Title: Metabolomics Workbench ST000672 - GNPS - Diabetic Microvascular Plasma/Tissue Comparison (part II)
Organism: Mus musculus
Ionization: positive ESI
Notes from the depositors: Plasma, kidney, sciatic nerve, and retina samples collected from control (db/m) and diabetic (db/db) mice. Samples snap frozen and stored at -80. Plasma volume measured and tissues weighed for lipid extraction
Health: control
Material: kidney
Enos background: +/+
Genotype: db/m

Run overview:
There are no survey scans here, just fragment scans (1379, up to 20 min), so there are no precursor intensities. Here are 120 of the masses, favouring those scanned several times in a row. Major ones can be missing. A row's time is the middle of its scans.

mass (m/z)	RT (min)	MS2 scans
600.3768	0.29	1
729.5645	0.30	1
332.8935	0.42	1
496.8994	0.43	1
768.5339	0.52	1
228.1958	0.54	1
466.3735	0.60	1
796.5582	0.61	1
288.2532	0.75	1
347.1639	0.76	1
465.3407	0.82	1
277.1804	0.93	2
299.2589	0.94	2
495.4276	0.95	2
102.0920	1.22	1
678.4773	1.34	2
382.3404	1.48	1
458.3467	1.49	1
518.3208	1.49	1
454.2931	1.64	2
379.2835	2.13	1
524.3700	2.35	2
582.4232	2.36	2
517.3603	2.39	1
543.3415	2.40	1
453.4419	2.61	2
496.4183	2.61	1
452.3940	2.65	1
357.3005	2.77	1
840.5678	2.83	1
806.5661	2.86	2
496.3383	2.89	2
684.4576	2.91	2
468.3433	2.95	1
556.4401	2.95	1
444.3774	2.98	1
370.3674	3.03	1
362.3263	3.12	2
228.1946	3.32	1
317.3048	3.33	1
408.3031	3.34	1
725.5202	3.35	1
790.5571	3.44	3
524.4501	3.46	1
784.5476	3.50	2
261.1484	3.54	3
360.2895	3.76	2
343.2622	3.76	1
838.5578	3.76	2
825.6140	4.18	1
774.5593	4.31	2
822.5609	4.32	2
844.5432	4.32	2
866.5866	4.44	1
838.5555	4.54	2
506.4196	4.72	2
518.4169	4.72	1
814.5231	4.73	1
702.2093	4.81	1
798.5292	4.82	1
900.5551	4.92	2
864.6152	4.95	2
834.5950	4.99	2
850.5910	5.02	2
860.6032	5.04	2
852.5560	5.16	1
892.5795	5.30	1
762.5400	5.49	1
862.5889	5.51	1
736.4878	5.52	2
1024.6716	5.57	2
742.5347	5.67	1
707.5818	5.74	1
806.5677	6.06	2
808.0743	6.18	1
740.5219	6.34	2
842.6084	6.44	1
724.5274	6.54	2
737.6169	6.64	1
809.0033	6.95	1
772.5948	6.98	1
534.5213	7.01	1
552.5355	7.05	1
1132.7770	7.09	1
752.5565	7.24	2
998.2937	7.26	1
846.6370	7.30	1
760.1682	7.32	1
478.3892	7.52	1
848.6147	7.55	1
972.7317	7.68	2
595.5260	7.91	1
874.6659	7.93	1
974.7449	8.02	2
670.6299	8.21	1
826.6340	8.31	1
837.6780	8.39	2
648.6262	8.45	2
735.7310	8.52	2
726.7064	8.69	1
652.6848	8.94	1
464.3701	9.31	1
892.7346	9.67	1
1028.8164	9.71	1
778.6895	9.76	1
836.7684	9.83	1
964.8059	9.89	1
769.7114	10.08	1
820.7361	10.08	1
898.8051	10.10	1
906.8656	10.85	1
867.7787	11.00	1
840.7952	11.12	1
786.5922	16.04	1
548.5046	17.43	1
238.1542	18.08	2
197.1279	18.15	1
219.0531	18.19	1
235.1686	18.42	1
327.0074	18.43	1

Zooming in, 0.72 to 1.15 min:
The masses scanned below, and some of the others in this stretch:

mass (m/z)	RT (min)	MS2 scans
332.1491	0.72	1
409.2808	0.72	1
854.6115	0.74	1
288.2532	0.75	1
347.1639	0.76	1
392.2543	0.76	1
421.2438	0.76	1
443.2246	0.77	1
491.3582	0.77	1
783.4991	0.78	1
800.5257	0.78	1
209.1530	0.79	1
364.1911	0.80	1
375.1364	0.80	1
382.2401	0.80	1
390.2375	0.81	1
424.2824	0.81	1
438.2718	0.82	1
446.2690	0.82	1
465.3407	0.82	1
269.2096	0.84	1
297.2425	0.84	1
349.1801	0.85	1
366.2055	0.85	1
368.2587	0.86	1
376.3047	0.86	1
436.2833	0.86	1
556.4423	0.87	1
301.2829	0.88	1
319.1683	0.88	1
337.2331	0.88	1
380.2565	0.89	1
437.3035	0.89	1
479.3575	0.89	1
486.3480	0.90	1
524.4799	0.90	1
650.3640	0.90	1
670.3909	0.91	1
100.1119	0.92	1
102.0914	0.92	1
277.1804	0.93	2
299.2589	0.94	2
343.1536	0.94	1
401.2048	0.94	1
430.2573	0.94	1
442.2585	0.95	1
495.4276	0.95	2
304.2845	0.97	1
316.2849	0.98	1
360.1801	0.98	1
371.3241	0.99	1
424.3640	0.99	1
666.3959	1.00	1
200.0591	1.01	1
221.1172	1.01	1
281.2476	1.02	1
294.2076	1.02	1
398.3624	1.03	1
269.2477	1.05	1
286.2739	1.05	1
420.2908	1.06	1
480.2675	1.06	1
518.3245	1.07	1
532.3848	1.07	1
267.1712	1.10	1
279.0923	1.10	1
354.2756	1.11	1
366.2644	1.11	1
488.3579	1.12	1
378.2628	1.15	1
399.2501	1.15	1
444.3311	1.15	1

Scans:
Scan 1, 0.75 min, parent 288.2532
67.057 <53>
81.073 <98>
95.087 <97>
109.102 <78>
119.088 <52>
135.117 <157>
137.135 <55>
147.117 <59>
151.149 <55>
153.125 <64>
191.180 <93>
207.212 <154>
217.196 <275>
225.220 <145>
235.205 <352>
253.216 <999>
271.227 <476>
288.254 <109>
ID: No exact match. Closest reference: Nephrosteranic acid, CCCCCCCCCCCC1OC(=O)C(C)C1C(=O)O ([M+NH4]+ 316.2482), shifted by -27.9949 (-CO). (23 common, 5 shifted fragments) So [M+NH4]+ of C16H30O3. The scaffold is a hypothesis.
Peak formulas, by exact mass: 95.087: C7H11+; 109.102: C8H13+; 135.117: C10H15+; 147.117: C11H15+; 207.212: C15H27+; 217.196: C16H25+; 225.220: C15H29O+; 235.205: C16H27O+; 253.216: C16H29O2+; 271.227: C16H31O3+; 288.254: precursor

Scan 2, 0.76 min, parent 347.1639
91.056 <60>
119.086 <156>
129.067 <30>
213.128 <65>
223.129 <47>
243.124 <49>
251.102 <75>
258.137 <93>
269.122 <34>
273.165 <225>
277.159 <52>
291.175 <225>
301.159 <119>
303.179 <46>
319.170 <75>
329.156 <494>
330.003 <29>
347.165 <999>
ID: Composition C23H23O3+; not identified further. Estimated probability 0.98.
Peak formulas, by exact mass: 119.086: C9H11+; 213.128: C15H17O+; 273.165: C21H21+; 277.159: C20H21O+; 291.175: C21H23O+; 301.159: C22H21O+; 319.170: C22H23O2+; 329.156: C23H21O2+; 347.165: precursor

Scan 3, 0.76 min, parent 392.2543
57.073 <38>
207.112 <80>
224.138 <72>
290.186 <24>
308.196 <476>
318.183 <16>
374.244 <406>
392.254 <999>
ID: Likely formula C21H33N3O4 ([M+H]+, ion C21H34N3O4+). Estimated probability 0.98. Class: Benzene and substituted derivatives.
Peak formulas, by exact mass: 207.112: C11H15N2O2+; 224.138: C11H18N3O2+; 290.186: C16H24N3O2+; 308.196: C16H26N3O3+; 374.244: C21H32N3O3+; 392.254: precursor
Chance of each structure for C21H33N3O4 [M+H]+: CC(C)(C)C(=O)Nc1cc(NC(=O)C(C)(C)C)c(O)c(NC(=O)C(C)(C)C)c1 (in silico): 4%; CC(C)CC(=O)Nc1cc(NC(=O)CC(C)C)c(O)c(NC(=O)CC(C)C)c1 (in silico): 4%; CCCCC(=O)Nc1cc(NC(=O)CCCC)c(O)c(NC(=O)CCCC)c1 (in silico): 3%; other: 89%

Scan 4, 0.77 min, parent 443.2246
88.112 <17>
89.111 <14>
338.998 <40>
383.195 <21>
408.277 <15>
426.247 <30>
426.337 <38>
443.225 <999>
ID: Best ion formula, uncertain: C21H32N4NaO5+. This ion alone may not settle the call.

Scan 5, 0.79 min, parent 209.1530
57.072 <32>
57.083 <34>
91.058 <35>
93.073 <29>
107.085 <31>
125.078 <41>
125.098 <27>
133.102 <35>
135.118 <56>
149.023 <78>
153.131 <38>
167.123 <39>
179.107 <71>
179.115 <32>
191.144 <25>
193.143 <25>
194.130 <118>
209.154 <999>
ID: Composition C13H21O2+; not identified further.

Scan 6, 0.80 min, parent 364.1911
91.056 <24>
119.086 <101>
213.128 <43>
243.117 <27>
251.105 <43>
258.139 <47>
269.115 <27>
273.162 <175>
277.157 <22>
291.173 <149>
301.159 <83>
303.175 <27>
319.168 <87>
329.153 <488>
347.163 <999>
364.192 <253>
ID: Composition C23H26NO3+; not identified further. Estimated probability 0.98.
Peak formulas, by exact mass: 119.086: C9H11+; 213.128: C15H17O+; 291.173: C21H23O+; 301.159: C22H21O+; 319.168: C22H23O2+; 329.153: C23H21O2+; 347.163: C23H23O3+; 364.192: precursor

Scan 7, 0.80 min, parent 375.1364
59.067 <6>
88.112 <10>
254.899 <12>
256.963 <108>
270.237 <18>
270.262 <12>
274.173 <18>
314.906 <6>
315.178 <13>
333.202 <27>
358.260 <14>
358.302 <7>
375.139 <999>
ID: Best ion formula, uncertain: C22H24KO3+. This ion alone may not settle the call.

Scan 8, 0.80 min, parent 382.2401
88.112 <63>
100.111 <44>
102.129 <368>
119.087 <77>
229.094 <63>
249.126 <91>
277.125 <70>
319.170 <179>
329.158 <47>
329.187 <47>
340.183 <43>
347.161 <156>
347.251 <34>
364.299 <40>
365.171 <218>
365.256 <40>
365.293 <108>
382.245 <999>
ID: Small ions: 119.087 C9H11+, 102.129 C6H16N+, 100.111 C6H14N+, 88.112 C5H14N+.

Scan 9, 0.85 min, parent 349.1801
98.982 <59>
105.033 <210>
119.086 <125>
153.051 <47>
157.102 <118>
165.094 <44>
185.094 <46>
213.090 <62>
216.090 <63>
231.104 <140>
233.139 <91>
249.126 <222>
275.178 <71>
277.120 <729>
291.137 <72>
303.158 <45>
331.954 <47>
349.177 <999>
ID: Small ions: 157.102 C12H13+, 119.086 C9H11+.

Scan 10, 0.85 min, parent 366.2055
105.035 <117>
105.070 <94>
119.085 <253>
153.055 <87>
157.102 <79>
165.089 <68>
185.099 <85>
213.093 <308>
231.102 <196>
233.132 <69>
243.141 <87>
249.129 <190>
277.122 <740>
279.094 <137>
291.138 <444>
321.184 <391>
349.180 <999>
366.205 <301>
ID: Formula only (level 4): ion C23H28NO3+; adduct uncertain.
Peak formulas, by exact mass: 105.035: C7H5O+; 105.070: C8H9+; 119.085: C9H11+; 153.055: C8H9O3+; 157.102: C12H13+; 213.093: C14H13O2+; 231.102: C14H15O3+; 233.132: C18H17+; 249.129: C18H17O+; 277.122: C19H17O2+; 291.138: C20H19O2+; 321.184: C22H25O2+; 349.180: C23H25O3+; 366.205: precursor

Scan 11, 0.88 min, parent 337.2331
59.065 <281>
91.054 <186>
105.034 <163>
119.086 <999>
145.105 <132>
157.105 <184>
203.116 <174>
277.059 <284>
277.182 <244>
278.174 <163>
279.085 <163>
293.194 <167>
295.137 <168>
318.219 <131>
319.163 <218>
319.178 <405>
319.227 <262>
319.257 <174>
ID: Small ions: 119.086 C9H11+, 91.054 C7H7+. Often a marker: 91.054 (benzyl or tropylium); isomers are possible.

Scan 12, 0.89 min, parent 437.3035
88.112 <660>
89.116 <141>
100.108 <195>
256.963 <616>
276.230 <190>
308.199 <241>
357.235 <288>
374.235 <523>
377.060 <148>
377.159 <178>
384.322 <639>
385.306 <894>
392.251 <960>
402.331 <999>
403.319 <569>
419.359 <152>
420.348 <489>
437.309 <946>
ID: Losses from the precursor: H2S to 403.319. Small ions: 88.112 C5H14N+.

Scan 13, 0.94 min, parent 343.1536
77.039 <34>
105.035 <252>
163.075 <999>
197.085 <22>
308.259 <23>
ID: Tentatively Di(propylene glycol) dibenzoate, CC(COCC(C)OC(=O)c1ccccc1)OC(=O)c1ccccc1 (C20H22O5, [M+H]+). Estimated probability 0.69. Class: Benzene and substituted derivatives.
Peak formulas, by exact mass: 105.035: C7H5O+; 163.075: C10H11O2+
Chance of each structure for C20H22O5 [M+H]+: Di(propylene glycol) dibenzoate, CC(COCC(C)OC(=O)c1ccccc1)OC(=O)c1ccccc1: 69%; 2-(2-benzoyloxypropoxy)propyl benzoate, CC(COC(=O)c1ccccc1)OCC(C)OC(=O)c1ccccc1: 9%; 3-(3-benzoyloxypropoxy)propyl benzoate, O=C(OCCCOCCCOC(=O)c1ccccc1)c1ccccc1: 8%; 2-(1-benzoyloxypropan-2-yloxy)propyl benzoate, CC(COC(=O)c1ccccc1)OC(C)COC(=O)c1ccccc1: 8%; other: 6%

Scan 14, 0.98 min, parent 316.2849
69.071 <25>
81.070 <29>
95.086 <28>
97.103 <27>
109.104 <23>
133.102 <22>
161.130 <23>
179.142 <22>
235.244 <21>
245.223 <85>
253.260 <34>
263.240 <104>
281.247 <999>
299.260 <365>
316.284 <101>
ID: Likely formula C18H34O3 ([M+NH4]+, ion C18H38NO3+). Estimated probability 0.98. Class: Fatty Acyls.
Peak formulas, by exact mass: 281.247: C18H33O2+; 299.260: C18H35O3+; 316.284: precursor
Chance of each structure for C18H34O3 [M+NH4]+: 10-Oxooctadecanoic acid, CCCCCCCCC(=O)CCCCCCCCC(=O)O: 19%; FA 18:1+1O, CCCCCCCCC1OC1CCCCCCCC(=O)O: 13%; 9-Oxooctadecanoic acid, CCCCCCCCCC(=O)CCCCCCCC(=O)O: 10%; 8-oxo-octadecanoic acid, CCCCCCCCCCC(=O)CCCCCCC(=O)O: 3%; 12-Oxooctadecanoic acid, CCCCCCC(=O)CCCCCCCCCCC(=O)O: 3%; other: 52%

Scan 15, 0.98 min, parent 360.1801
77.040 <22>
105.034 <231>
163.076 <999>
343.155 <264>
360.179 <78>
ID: Comes out with scan 13, and the two masses fit one molecule, C20H22O5, as [M+H]+ there and [M+NH4]+ here. [M+NH4]+ of C20H22O5; a weak lead is Di(propylene glycol) dibenzoate, CC(COCC(C)OC(=O)c1ccccc1)OC(=O)c1ccccc1 or something close to it. Estimated probability 0.58.
Peak formulas, by exact mass: 105.034: C7H5O+; 163.076: C10H11O2+; 343.155: C20H23O5+; 360.179: precursor
Chance of each structure for C20H22O5 [M+NH4]+: Di(propylene glycol) dibenzoate, CC(COCC(C)OC(=O)c1ccccc1)OC(=O)c1ccccc1: 40%; 3-(3-benzoyloxypropoxy)propyl benzoate, O=C(OCCCOCCCOC(=O)c1ccccc1)c1ccccc1: 8%; 2-(2-benzoyloxypropoxy)propyl benzoate, CC(COC(=O)c1ccccc1)OCC(C)OC(=O)c1ccccc1: 4%; 2-(1-benzoyloxypropan-2-yloxy)propyl benzoate, CC(COC(=O)c1ccccc1)OC(C)COC(=O)c1ccccc1: 3%; other: 45%

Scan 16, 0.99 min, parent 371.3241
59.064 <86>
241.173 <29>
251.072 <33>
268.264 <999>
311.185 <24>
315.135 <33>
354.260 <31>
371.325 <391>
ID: Best ion formula, uncertain: C21H43N2O3+. Estimated probability 0.70.
Peak formulas, by exact mass: 268.264: C17H34NO+; 371.325: precursor

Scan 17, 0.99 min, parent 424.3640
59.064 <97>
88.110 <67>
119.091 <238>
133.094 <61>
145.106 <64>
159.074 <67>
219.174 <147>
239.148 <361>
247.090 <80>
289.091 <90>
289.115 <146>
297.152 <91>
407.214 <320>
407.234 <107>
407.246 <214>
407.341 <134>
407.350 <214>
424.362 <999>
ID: [M+NH4]+ of C22H46O6; probably Laureth-5, CCCCCCCCCCCCOCCOCCOCCOCCOCCO or a near isomer.

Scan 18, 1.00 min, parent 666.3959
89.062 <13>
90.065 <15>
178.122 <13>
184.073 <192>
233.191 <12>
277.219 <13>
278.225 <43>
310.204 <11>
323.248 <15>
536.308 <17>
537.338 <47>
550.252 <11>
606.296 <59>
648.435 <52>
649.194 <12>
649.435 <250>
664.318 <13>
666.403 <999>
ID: Best ion formula, uncertain: C32H61NO11P+.

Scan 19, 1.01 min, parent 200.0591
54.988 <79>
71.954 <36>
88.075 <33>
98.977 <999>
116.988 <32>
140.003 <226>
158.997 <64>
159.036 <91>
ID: Probably not a sample metabolite as such: calcium adduct ion, CaC7H14NO3+. Estimated probability 0.58.

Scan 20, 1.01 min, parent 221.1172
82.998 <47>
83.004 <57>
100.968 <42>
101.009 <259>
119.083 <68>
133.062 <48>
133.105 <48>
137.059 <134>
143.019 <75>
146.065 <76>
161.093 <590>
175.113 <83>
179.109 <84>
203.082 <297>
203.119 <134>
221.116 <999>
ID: Best ion formula, uncertain: C13H17O3+. Much of the strong signal is not assigned to this ion.

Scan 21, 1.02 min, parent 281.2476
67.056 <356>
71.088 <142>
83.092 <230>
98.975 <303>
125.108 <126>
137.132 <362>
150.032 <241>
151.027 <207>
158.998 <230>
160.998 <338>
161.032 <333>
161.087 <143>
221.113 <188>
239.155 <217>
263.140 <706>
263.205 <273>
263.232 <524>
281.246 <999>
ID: Small ions: 67.056 C5H7+.

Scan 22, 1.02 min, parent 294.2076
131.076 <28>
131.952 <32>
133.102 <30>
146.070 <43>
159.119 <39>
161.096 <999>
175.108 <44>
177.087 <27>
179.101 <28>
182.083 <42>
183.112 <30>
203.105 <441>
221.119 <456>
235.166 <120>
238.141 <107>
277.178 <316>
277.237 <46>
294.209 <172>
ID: Composition C17H28NO3+; not identified further. This scan alone may not settle the call. Estimated probability 0.93.
Peak formulas, by exact mass: 161.096: C11H13O+; 221.119: C13H17O3+; 294.209: precursor

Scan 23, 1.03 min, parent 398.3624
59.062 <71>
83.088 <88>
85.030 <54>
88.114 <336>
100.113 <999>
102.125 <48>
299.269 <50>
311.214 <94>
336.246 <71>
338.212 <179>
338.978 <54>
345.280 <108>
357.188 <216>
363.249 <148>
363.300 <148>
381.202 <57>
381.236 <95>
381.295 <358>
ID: Composition C24H48NO3+; not identified further.

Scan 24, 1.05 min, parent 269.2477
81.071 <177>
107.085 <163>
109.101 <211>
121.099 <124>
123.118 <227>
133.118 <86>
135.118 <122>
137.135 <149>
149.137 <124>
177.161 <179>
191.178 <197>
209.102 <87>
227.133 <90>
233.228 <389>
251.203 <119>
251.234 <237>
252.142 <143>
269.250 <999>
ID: Losses from the precursor: 2 H2O to 233.228. Small ions: 123.118 C9H15+, 81.071 C6H9+.

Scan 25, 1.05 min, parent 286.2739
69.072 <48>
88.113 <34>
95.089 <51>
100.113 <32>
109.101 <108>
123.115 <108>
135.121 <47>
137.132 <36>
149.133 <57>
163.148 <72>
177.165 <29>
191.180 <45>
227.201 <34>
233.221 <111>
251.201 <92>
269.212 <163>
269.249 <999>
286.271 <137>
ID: Best ion formula, uncertain: C17H36NO2+. This ion alone may not settle the call. Estimated probability 0.86.
Peak formulas, by exact mass: 109.101: C8H13+; 149.133: C11H17+; 191.180: C14H23+; 269.249: C17H33O2+; 286.271: precursor

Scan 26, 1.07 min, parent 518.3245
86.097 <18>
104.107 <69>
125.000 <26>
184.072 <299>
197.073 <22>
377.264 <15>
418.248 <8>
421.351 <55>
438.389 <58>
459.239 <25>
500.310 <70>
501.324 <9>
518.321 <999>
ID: Lipid: LPC 18:3 (C26H48NO7P, [M+H]+). The chain is known only by its carbons and double bonds.
Peak formulas, by exact mass: 86.097: C5H12N+; 104.107: C5H14NO+; 125.000: C2H6O4P+; 518.321: precursor

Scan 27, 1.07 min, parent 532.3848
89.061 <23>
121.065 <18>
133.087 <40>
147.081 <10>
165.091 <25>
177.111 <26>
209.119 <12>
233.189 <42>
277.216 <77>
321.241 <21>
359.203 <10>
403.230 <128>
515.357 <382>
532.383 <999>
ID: Tentatively CC(C)(C)CC(C)(C)c1ccc(OCCOCCOCCOCCOCCOCCOCCO)cc1 (C28H50O8, [M+NH4]+). Estimated probability 0.67.
Peak formulas, by exact mass: 121.065: C8H9O+; 165.091: C10H13O2+; 233.189: C16H25O+; 277.216: C18H29O2+; 403.230: C20H35O8+; 515.357: C28H51O8+; 532.383: precursor
Chance of each structure for C28H50O8 [M+NH4]+: CC(C)(C)CC(C)(C)c1ccc(OCCOCCOCCOCCOCCOCCOCCO)cc1: 67%; CCCCCC(C)(C)c1ccc(OCCOCCOCCOCCOCCOCCOCCO)cc1: 5%; CCCCCCCCc1ccc(OCCOCCOCCOCCOCCOCCOCCO)cc1: 4%; other: 24%

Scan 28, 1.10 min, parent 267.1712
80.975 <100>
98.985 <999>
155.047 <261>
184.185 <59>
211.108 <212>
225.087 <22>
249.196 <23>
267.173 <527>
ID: C12H27O4P, seen as [M+H]+; assigned to Tributyl phosphate, CCCCOP(=O)(OCCCC)OCCCC. Estimated probability 0.92. Class: Organic phosphoric acids and derivatives.
Peak formulas, by exact mass: 98.985: H4O4P+; 155.047: C4H12O4P+; 211.108: C8H20O4P+ from *OP(=O)(OCCCC)OCCCC; 267.173: precursor
Chance of each structure for C12H27O4P [M+H]+: Tributyl phosphate, CCCCOP(=O)(OCCCC)OCCCC: 92%; other: 8%

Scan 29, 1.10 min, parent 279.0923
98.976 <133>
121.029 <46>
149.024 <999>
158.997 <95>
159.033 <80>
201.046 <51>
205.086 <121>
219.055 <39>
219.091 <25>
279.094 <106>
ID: Composition C18H16OP+; not identified further. Much of the strong signal is not assigned to this ion.

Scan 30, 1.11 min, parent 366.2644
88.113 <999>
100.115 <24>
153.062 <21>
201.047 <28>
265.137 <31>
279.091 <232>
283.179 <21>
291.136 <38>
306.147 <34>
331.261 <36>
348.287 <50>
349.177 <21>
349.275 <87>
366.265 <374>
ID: Ranked ion formulas (unconfirmed): C21H36NO4+ 0.16. Small ions: 88.113 C5H14N+.

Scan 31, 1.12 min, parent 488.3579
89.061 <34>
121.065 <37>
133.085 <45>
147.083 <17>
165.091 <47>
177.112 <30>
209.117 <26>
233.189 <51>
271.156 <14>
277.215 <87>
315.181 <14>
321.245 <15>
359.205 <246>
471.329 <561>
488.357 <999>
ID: [M+NH4]+ of C26H46O7; a weak lead is CC(C)(C)CC(C)(C)c1ccc(OCCOCCOCCOCCOCCOCCO)cc1 or something close to it. Estimated probability 0.53. Class: Benzene and substituted derivatives.
Peak formulas, by exact mass: 121.065: C8H9O+; 165.091: C10H13O2+; 209.117: C12H17O3+; 233.189: C16H25O+; 359.205: C18H31O7+; 471.329: C26H47O7+; 488.357: precursor
Chance of each structure for C26H46O7 [M+NH4]+: CC(C)(C)CC(C)(C)c1ccc(OCCOCCOCCOCCOCCOCCO)cc1: 46%; other: 54%

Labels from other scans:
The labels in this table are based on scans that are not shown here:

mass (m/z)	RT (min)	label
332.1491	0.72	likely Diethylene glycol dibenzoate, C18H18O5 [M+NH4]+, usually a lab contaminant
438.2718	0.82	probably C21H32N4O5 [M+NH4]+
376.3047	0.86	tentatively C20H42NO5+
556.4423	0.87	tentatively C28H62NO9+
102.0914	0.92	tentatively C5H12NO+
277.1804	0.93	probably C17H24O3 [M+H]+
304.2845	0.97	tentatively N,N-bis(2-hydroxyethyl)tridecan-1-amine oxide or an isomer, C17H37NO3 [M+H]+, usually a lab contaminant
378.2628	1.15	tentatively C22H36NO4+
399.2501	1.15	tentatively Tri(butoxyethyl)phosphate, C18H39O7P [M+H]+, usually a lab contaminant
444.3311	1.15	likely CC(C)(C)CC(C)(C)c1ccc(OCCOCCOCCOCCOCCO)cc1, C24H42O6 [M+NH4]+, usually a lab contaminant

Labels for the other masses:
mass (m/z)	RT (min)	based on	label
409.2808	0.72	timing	probably [M+NH4]+ of the molecule that gives 392.2543 (C21H33N3O4)
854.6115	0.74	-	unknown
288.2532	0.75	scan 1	probably C16H30O3 [M+NH4]+
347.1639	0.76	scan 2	C23H23O3+
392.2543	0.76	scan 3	probably C21H33N3O4 [M+H]+
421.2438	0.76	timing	probably [M+H]+ of the molecule that gives 438.2718 (C21H32N4O5)
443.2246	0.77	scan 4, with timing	probably [M+Na]+ of the molecule that gives 438.2718 (C21H32N4O5)
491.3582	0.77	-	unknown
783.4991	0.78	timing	probably [2M+H]+ of the molecule that gives 392.2543 (C21H33N3O4)
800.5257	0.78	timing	probably [2M+NH4]+ of the molecule that gives 392.2543 (C21H33N3O4)
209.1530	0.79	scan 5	probably C13H21O2+
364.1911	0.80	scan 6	C23H26NO3+
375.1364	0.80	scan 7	tentatively C22H24KO3+
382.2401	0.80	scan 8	unknown
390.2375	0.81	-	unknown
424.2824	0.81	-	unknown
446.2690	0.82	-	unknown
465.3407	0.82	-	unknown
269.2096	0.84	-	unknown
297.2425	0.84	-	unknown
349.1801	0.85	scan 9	unknown
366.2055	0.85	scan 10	C23H28NO3+
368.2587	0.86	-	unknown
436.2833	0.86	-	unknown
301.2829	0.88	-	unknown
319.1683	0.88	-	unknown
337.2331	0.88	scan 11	unknown
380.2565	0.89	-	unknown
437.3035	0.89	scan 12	unknown
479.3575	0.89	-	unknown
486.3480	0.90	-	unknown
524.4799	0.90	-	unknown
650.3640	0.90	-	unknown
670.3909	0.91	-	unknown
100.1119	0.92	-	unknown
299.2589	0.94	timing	probably [M+H]+ of the molecule that gives 316.2849 (C18H34O3)
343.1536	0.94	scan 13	tentatively Di(propylene glycol) dibenzoate, C20H22O5 [M+H]+, usually a lab contaminant
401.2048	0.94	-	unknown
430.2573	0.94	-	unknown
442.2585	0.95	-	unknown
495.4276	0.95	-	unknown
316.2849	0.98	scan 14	probably C18H34O3 [M+NH4]+
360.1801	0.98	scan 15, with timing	probably [M+NH4]+ of the molecule that gives 343.1536 (tentatively Di(propylene glycol) dibenzoate), usually a lab contaminant
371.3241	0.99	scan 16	tentatively C21H43N2O3+
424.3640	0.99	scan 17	likely Laureth-5 or an isomer, C22H46O6 [M+NH4]+, usually a lab contaminant
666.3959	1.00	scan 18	tentatively C32H61NO11P+
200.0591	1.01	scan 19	probably a calcium adduct ion
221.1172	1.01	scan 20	tentatively C13H17O3+ (the spectrum may be mixed)
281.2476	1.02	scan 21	unknown
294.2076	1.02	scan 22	probably C17H28NO3+
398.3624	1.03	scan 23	probably C24H48NO3+
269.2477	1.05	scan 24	unknown
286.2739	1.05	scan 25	tentatively C17H36NO2+
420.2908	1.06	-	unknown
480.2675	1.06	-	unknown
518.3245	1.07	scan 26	LPC 18:3, C26H48NO7P [M+H]+
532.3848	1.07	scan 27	tentatively CC(C)(C)CC(C)(C)c1ccc(OCCOCCOCCOCCOCCOCCOCCO)cc1, C28H50O8 [M+NH4]+, usually a lab contaminant
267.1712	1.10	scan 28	Tributyl phosphate, C12H27O4P [M+H]+, usually a lab contaminant
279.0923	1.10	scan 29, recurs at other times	probably C18H16OP+ (the spectrum may be mixed) (perhaps background, or a peak's tail)
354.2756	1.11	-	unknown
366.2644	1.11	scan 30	unknown
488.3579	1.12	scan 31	tentatively CC(C)(C)CC(C)(C)c1ccc(OCCOCCOCCOCCOCCOCCO)cc1 or an isomer, C26H46O7 [M+NH4]+, usually a lab contaminant

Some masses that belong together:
- At 0.76 min, 4 masses probably come from one molecule, C21H33N3O4: 392.2543 [M+H]+, 409.2808 [M+NH4]+, 783.4991 [2M+H]+ and 800.5257 [2M+NH4]+.
- At 0.82 min, 3 masses probably come from one molecule, C21H32N4O5: 438.2718 [M+NH4]+, 421.2438 [M+H]+ and 443.2246 [M+Na]+.
- At 0.94 min, 2 masses probably come from one molecule, tentatively Di(propylene glycol) dibenzoate (C20H22O5), usually a lab contaminant: 343.1536 [M+H]+ and 360.1801 [M+NH4]+.
- At 0.98 min, 2 masses probably come from one molecule, C18H34O3: 316.2849 [M+NH4]+ and 299.2589 [M+H]+.